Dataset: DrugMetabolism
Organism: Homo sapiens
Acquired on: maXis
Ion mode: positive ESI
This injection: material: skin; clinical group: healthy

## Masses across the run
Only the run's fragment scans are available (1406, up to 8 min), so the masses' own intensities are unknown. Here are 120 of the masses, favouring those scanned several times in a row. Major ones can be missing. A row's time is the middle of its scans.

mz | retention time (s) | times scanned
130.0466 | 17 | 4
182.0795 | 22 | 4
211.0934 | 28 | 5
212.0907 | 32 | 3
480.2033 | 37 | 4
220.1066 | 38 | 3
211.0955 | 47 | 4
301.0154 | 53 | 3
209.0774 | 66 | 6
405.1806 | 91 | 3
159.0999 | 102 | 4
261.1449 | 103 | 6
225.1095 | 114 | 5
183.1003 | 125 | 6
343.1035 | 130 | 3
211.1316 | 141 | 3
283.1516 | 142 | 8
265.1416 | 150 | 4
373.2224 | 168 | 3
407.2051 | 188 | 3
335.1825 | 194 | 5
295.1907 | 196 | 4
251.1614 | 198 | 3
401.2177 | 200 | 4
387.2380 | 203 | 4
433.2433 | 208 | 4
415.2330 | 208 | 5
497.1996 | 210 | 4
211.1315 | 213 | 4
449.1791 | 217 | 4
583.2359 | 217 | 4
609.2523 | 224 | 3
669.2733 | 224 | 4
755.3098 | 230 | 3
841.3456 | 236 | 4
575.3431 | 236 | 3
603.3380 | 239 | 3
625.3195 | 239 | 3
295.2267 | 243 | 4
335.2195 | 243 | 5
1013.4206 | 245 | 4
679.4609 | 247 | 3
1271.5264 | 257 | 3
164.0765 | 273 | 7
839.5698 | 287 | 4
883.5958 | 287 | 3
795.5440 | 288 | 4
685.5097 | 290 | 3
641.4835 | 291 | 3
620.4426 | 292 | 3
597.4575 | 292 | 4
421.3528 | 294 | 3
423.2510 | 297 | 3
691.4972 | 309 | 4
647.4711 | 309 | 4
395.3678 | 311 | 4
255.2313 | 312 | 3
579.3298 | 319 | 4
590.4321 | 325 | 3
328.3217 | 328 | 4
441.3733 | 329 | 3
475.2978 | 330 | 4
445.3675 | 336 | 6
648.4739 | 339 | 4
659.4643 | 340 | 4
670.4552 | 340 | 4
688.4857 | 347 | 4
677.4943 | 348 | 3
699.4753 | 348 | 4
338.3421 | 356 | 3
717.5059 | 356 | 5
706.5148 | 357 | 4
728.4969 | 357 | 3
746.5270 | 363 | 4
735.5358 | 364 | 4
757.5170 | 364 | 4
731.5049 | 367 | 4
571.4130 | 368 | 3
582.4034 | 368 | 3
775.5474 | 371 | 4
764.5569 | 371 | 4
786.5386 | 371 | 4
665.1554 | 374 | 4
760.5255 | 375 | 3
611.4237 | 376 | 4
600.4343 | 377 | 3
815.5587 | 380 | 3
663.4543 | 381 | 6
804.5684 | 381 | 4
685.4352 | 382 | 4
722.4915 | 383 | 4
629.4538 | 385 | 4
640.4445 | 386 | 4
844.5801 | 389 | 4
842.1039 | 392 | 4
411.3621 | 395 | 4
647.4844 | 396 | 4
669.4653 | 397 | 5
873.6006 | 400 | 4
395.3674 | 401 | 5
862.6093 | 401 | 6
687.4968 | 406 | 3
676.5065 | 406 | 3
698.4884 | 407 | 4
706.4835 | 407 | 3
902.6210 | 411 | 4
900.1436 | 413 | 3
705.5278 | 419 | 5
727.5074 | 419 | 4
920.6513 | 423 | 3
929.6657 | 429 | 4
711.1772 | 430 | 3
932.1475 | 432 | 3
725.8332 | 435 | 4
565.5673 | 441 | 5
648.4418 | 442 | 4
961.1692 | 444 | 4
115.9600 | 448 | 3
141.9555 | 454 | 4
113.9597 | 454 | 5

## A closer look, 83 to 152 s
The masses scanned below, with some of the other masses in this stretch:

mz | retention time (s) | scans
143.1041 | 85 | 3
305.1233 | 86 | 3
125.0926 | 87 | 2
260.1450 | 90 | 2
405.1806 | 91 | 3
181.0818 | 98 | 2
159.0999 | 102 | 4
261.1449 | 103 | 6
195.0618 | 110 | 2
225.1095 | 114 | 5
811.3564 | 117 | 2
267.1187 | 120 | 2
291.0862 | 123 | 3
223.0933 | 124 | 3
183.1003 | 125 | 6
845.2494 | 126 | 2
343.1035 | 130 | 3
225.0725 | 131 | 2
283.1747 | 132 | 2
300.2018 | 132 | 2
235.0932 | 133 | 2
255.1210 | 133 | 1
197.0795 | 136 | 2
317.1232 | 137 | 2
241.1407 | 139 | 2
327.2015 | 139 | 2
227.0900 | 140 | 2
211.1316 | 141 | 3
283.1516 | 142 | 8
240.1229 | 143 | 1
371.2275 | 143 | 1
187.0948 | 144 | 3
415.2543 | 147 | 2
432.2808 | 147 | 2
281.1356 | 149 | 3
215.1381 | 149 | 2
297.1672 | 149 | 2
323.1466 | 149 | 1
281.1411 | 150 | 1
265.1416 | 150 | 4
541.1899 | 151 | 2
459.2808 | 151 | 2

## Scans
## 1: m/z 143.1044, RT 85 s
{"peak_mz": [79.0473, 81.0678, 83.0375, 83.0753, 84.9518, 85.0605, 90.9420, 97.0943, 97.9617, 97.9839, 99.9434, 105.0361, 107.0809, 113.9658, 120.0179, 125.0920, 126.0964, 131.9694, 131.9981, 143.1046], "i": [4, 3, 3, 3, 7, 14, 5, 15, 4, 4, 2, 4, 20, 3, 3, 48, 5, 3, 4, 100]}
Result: Tentative composition C6H16NaO2+. This ion alone may not settle the call.
Fragment ions:
- 143.1046 = C6H16NaO2+ precursor
- 125.0920 = C6H14NaO+ loss of H2O

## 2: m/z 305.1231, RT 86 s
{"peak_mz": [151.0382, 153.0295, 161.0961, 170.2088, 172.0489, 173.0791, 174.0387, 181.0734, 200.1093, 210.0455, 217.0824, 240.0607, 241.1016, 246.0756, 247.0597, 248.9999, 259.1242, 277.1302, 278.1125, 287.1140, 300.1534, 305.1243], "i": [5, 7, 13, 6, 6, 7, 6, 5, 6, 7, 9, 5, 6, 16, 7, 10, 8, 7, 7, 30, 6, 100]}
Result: Mass differences fit HCN to 278.1125, C5H8O4 to 173.0791. Formula candidates: C14H17N4O4+ 0.65. The first would be C14H16N4O4 as [M+H]+. Under C14H17N4O4+: fragments: 287.1140 C14H15N4O3+, 278.1125 C13H16N3O4+, 277.1302 C13H17N4O3+, 246.0756 C13H12NO4+, 181.0734 C12H9N2+, 173.0791 C8H13O4+, 172.0489 C9H6N3O+, 161.0961 C11H13O+, 153.0295 C6H5N2O3+, 151.0382 C8H7O3+. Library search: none.

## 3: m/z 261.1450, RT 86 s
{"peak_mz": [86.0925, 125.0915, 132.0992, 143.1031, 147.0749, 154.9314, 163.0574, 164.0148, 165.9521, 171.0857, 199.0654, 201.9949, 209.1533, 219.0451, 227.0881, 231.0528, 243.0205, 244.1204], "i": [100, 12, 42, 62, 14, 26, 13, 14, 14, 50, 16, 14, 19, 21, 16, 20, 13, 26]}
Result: Ion formula C11H21N2O5+; adduct and structure open. A better scan would help confirm this.

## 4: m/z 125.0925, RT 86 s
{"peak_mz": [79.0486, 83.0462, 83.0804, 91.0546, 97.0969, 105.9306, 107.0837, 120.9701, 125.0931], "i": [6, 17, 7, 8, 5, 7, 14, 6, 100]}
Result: Tentative composition C6H14NaO+. A better scan would help confirm this.

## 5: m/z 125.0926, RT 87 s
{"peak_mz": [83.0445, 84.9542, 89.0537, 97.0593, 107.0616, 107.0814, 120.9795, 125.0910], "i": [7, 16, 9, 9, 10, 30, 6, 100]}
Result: Mass differences fit H2O to 107.0814, C3H6 to 83.0445. Formula: undetermined. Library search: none.

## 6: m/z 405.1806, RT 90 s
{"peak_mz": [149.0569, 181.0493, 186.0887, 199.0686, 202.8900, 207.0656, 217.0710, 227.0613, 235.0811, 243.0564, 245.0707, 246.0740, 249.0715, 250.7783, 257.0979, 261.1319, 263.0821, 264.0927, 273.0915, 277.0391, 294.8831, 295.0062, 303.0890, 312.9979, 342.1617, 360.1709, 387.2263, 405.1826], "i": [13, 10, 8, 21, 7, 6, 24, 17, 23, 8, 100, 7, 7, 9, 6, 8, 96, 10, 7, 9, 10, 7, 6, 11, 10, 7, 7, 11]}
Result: Tentative composition C24H25N2O4+.
Fragment ions:
- 405.1826 = C24H25N2O4+ precursor
- 273.0915 = C19H13O2+
- 245.0707 = C16H9N2O+
- 207.0656 = C11H11O4+
- 199.0686 = C8H11N2O4+
- 186.0887 = C12H12NO+
- 181.0493 = C9H9O4+

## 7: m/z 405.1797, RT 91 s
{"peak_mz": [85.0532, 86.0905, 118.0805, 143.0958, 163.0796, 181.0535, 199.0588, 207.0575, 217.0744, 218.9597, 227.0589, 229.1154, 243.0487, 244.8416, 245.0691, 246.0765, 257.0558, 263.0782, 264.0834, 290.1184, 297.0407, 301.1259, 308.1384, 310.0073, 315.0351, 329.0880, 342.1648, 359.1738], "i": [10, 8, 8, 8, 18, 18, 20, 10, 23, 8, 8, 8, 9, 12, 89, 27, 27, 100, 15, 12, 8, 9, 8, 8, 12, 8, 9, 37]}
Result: Tentative composition C24H25N2O4+. A better scan would help confirm this.
Fragment ions:
- 359.1738 = C23H23N2O2+ loss of CH2O2
- 290.1184 = C19H16NO2+
- 263.0782 = C16H11N2O2+
- 246.0765 = C13H12NO4+
- 245.0691 = C16H9N2O+
- 229.1154 = C10H17N2O4+
- 217.0744 = C15H9N2+

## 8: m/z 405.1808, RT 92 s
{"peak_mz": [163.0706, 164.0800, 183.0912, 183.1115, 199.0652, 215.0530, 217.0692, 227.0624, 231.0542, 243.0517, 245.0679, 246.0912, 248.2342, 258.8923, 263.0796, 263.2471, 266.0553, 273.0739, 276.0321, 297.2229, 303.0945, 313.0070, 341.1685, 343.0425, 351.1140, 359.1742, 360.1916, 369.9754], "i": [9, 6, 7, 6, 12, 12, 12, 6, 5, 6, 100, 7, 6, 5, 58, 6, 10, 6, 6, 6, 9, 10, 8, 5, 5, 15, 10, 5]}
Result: Tentative composition C24H25N2O4+. A better scan would help confirm this.
Fragment ions:
- 359.1742 = C23H23N2O2+ loss of CH2O2
- 263.0796 = C16H11N2O2+
- 246.0912 = C17H12NO+
- 245.0679 = C16H9N2O+
- 183.1115 = C9H15N2O2+
- 183.0912 = C12H11N2+
- 163.0706 = C5H11N2O4+

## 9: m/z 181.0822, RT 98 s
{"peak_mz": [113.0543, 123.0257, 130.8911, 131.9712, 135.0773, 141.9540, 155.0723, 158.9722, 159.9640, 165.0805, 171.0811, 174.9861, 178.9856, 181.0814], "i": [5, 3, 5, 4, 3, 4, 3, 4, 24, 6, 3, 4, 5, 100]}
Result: Likely inorganic or metal-containing ion. A better scan would help confirm this.

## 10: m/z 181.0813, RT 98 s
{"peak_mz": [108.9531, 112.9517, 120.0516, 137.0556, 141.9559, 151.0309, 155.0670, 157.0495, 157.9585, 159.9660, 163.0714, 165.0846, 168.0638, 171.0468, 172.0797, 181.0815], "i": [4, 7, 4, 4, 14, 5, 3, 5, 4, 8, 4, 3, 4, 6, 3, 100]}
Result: Tentative composition C8H14NaO3+. This ion alone may not settle the call.

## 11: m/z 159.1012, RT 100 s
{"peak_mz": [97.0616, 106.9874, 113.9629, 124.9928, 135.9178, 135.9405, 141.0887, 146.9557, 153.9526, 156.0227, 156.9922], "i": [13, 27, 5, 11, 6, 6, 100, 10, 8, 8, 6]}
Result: Likely formula C8H14O3 ([M+H]+, ion C8H15O3+). A better scan would help confirm this.
Fragment ions:
- 141.0887 = C8H13O2+ loss of H2O

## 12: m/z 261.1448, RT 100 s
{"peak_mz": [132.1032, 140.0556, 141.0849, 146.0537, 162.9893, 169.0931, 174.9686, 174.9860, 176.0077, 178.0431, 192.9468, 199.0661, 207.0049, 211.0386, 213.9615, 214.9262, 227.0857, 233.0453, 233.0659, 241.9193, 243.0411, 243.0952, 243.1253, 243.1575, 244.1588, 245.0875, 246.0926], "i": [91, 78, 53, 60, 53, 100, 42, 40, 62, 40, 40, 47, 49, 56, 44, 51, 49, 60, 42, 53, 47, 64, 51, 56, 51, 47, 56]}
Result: Ion formula C11H21N2O5+; adduct and structure open. A better scan would help confirm this.

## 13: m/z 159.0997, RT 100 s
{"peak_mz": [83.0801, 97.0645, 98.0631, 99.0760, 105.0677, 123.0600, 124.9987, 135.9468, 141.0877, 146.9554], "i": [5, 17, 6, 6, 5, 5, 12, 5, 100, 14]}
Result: Tentative composition C8H15O3+. A better scan would help confirm this.

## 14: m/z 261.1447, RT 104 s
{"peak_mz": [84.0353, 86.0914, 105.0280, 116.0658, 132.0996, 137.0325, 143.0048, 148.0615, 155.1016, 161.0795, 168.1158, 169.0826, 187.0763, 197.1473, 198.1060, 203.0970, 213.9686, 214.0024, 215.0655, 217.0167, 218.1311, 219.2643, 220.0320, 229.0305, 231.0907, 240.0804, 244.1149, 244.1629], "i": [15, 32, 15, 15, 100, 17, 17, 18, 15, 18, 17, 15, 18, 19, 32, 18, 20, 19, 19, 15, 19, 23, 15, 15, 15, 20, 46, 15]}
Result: Tentative composition C11H21N2O5+.

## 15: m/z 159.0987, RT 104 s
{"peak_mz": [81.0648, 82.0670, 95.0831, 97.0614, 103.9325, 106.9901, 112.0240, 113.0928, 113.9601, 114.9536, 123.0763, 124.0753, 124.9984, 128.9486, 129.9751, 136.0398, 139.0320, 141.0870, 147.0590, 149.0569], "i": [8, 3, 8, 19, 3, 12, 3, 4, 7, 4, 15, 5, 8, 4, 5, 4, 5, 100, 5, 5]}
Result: Mass differences fit H2O to 141.0870, 2 H2O to 123.0763. Formula: undetermined. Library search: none.

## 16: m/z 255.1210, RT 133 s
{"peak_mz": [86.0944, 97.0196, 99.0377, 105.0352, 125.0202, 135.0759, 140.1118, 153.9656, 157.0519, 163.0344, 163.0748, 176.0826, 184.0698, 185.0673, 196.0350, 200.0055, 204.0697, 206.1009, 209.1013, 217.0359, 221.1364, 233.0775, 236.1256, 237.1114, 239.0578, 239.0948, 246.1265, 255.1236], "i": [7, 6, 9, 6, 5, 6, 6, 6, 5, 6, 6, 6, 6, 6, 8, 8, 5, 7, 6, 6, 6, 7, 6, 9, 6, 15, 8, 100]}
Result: Mass differences fit H2O to 237.1114. Small ions: 86.0944 C5H12N+. Formula: undetermined. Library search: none.

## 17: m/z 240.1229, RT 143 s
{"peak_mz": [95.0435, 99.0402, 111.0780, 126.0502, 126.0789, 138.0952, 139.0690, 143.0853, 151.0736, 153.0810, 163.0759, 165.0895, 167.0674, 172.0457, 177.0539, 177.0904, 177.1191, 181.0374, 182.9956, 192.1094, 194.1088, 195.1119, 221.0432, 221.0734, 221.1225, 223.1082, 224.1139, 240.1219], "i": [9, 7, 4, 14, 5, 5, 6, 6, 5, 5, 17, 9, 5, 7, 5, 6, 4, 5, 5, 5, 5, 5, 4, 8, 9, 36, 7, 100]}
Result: Mass differences fit C2H5NO2 to 165.0895. Formula: undetermined. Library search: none.

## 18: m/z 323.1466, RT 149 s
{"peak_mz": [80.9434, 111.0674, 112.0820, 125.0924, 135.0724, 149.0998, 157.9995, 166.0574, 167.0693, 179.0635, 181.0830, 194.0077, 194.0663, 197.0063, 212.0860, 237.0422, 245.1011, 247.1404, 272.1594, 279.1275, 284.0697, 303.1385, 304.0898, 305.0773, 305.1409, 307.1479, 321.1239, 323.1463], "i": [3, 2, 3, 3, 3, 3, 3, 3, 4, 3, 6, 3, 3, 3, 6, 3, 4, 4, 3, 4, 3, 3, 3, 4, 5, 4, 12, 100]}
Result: Tentative composition C15H24NaO6+. The call may need more than this one scan.

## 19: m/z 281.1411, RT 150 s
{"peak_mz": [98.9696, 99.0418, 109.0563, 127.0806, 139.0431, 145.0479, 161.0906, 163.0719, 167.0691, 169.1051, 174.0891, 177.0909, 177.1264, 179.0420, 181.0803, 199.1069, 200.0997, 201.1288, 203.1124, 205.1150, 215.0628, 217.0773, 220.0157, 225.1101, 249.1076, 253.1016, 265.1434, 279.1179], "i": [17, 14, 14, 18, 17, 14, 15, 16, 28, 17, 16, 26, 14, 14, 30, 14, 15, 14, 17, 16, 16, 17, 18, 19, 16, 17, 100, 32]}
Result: Tentative composition C15H21O5+. A better scan would help confirm this.

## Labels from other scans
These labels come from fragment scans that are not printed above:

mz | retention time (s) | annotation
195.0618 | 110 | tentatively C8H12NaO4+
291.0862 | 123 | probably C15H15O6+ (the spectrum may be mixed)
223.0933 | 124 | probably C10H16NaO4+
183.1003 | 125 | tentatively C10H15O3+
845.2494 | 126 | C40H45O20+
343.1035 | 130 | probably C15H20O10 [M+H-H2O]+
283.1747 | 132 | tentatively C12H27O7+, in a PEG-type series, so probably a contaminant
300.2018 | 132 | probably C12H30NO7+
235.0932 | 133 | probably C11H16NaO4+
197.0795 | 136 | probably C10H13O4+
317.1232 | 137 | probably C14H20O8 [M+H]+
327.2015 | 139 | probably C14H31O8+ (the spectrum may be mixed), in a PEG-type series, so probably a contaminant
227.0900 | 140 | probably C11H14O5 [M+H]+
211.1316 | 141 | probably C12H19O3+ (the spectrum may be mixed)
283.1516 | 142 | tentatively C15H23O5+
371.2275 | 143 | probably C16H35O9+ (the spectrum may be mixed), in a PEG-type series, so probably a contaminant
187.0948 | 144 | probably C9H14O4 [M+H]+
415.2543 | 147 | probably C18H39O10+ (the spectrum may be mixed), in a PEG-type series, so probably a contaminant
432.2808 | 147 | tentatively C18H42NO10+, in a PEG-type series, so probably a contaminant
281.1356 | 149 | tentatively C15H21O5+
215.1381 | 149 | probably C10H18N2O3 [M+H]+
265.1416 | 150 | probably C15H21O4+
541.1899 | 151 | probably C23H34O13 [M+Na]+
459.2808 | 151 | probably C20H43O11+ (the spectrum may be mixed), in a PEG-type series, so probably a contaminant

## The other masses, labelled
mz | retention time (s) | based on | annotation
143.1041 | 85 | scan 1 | tentatively C6H16NaO2+
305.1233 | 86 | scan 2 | not assigned
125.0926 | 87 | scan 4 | tentatively C6H14NaO+
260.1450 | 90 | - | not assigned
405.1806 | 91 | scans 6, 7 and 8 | tentatively C24H25N2O4+
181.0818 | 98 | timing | probably [M+Na]+ of the molecule that gives 159.0999 (C8H14O3)
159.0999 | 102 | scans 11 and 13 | probably C8H14O3 [M+H]+
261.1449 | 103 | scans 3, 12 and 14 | probably C11H21N2O5+
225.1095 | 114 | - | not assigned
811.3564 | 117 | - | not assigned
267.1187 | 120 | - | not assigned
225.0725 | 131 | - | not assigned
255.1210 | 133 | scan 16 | not assigned
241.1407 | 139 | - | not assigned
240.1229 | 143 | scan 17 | not assigned
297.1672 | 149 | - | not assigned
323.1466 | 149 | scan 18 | tentatively C15H24NaO6+
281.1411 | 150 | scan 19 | tentatively C15H21O5+

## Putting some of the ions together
- At 102 s, 2 masses probably come from one molecule, C8H14O3: 159.0999 [M+H]+ and 181.0818 [M+Na]+.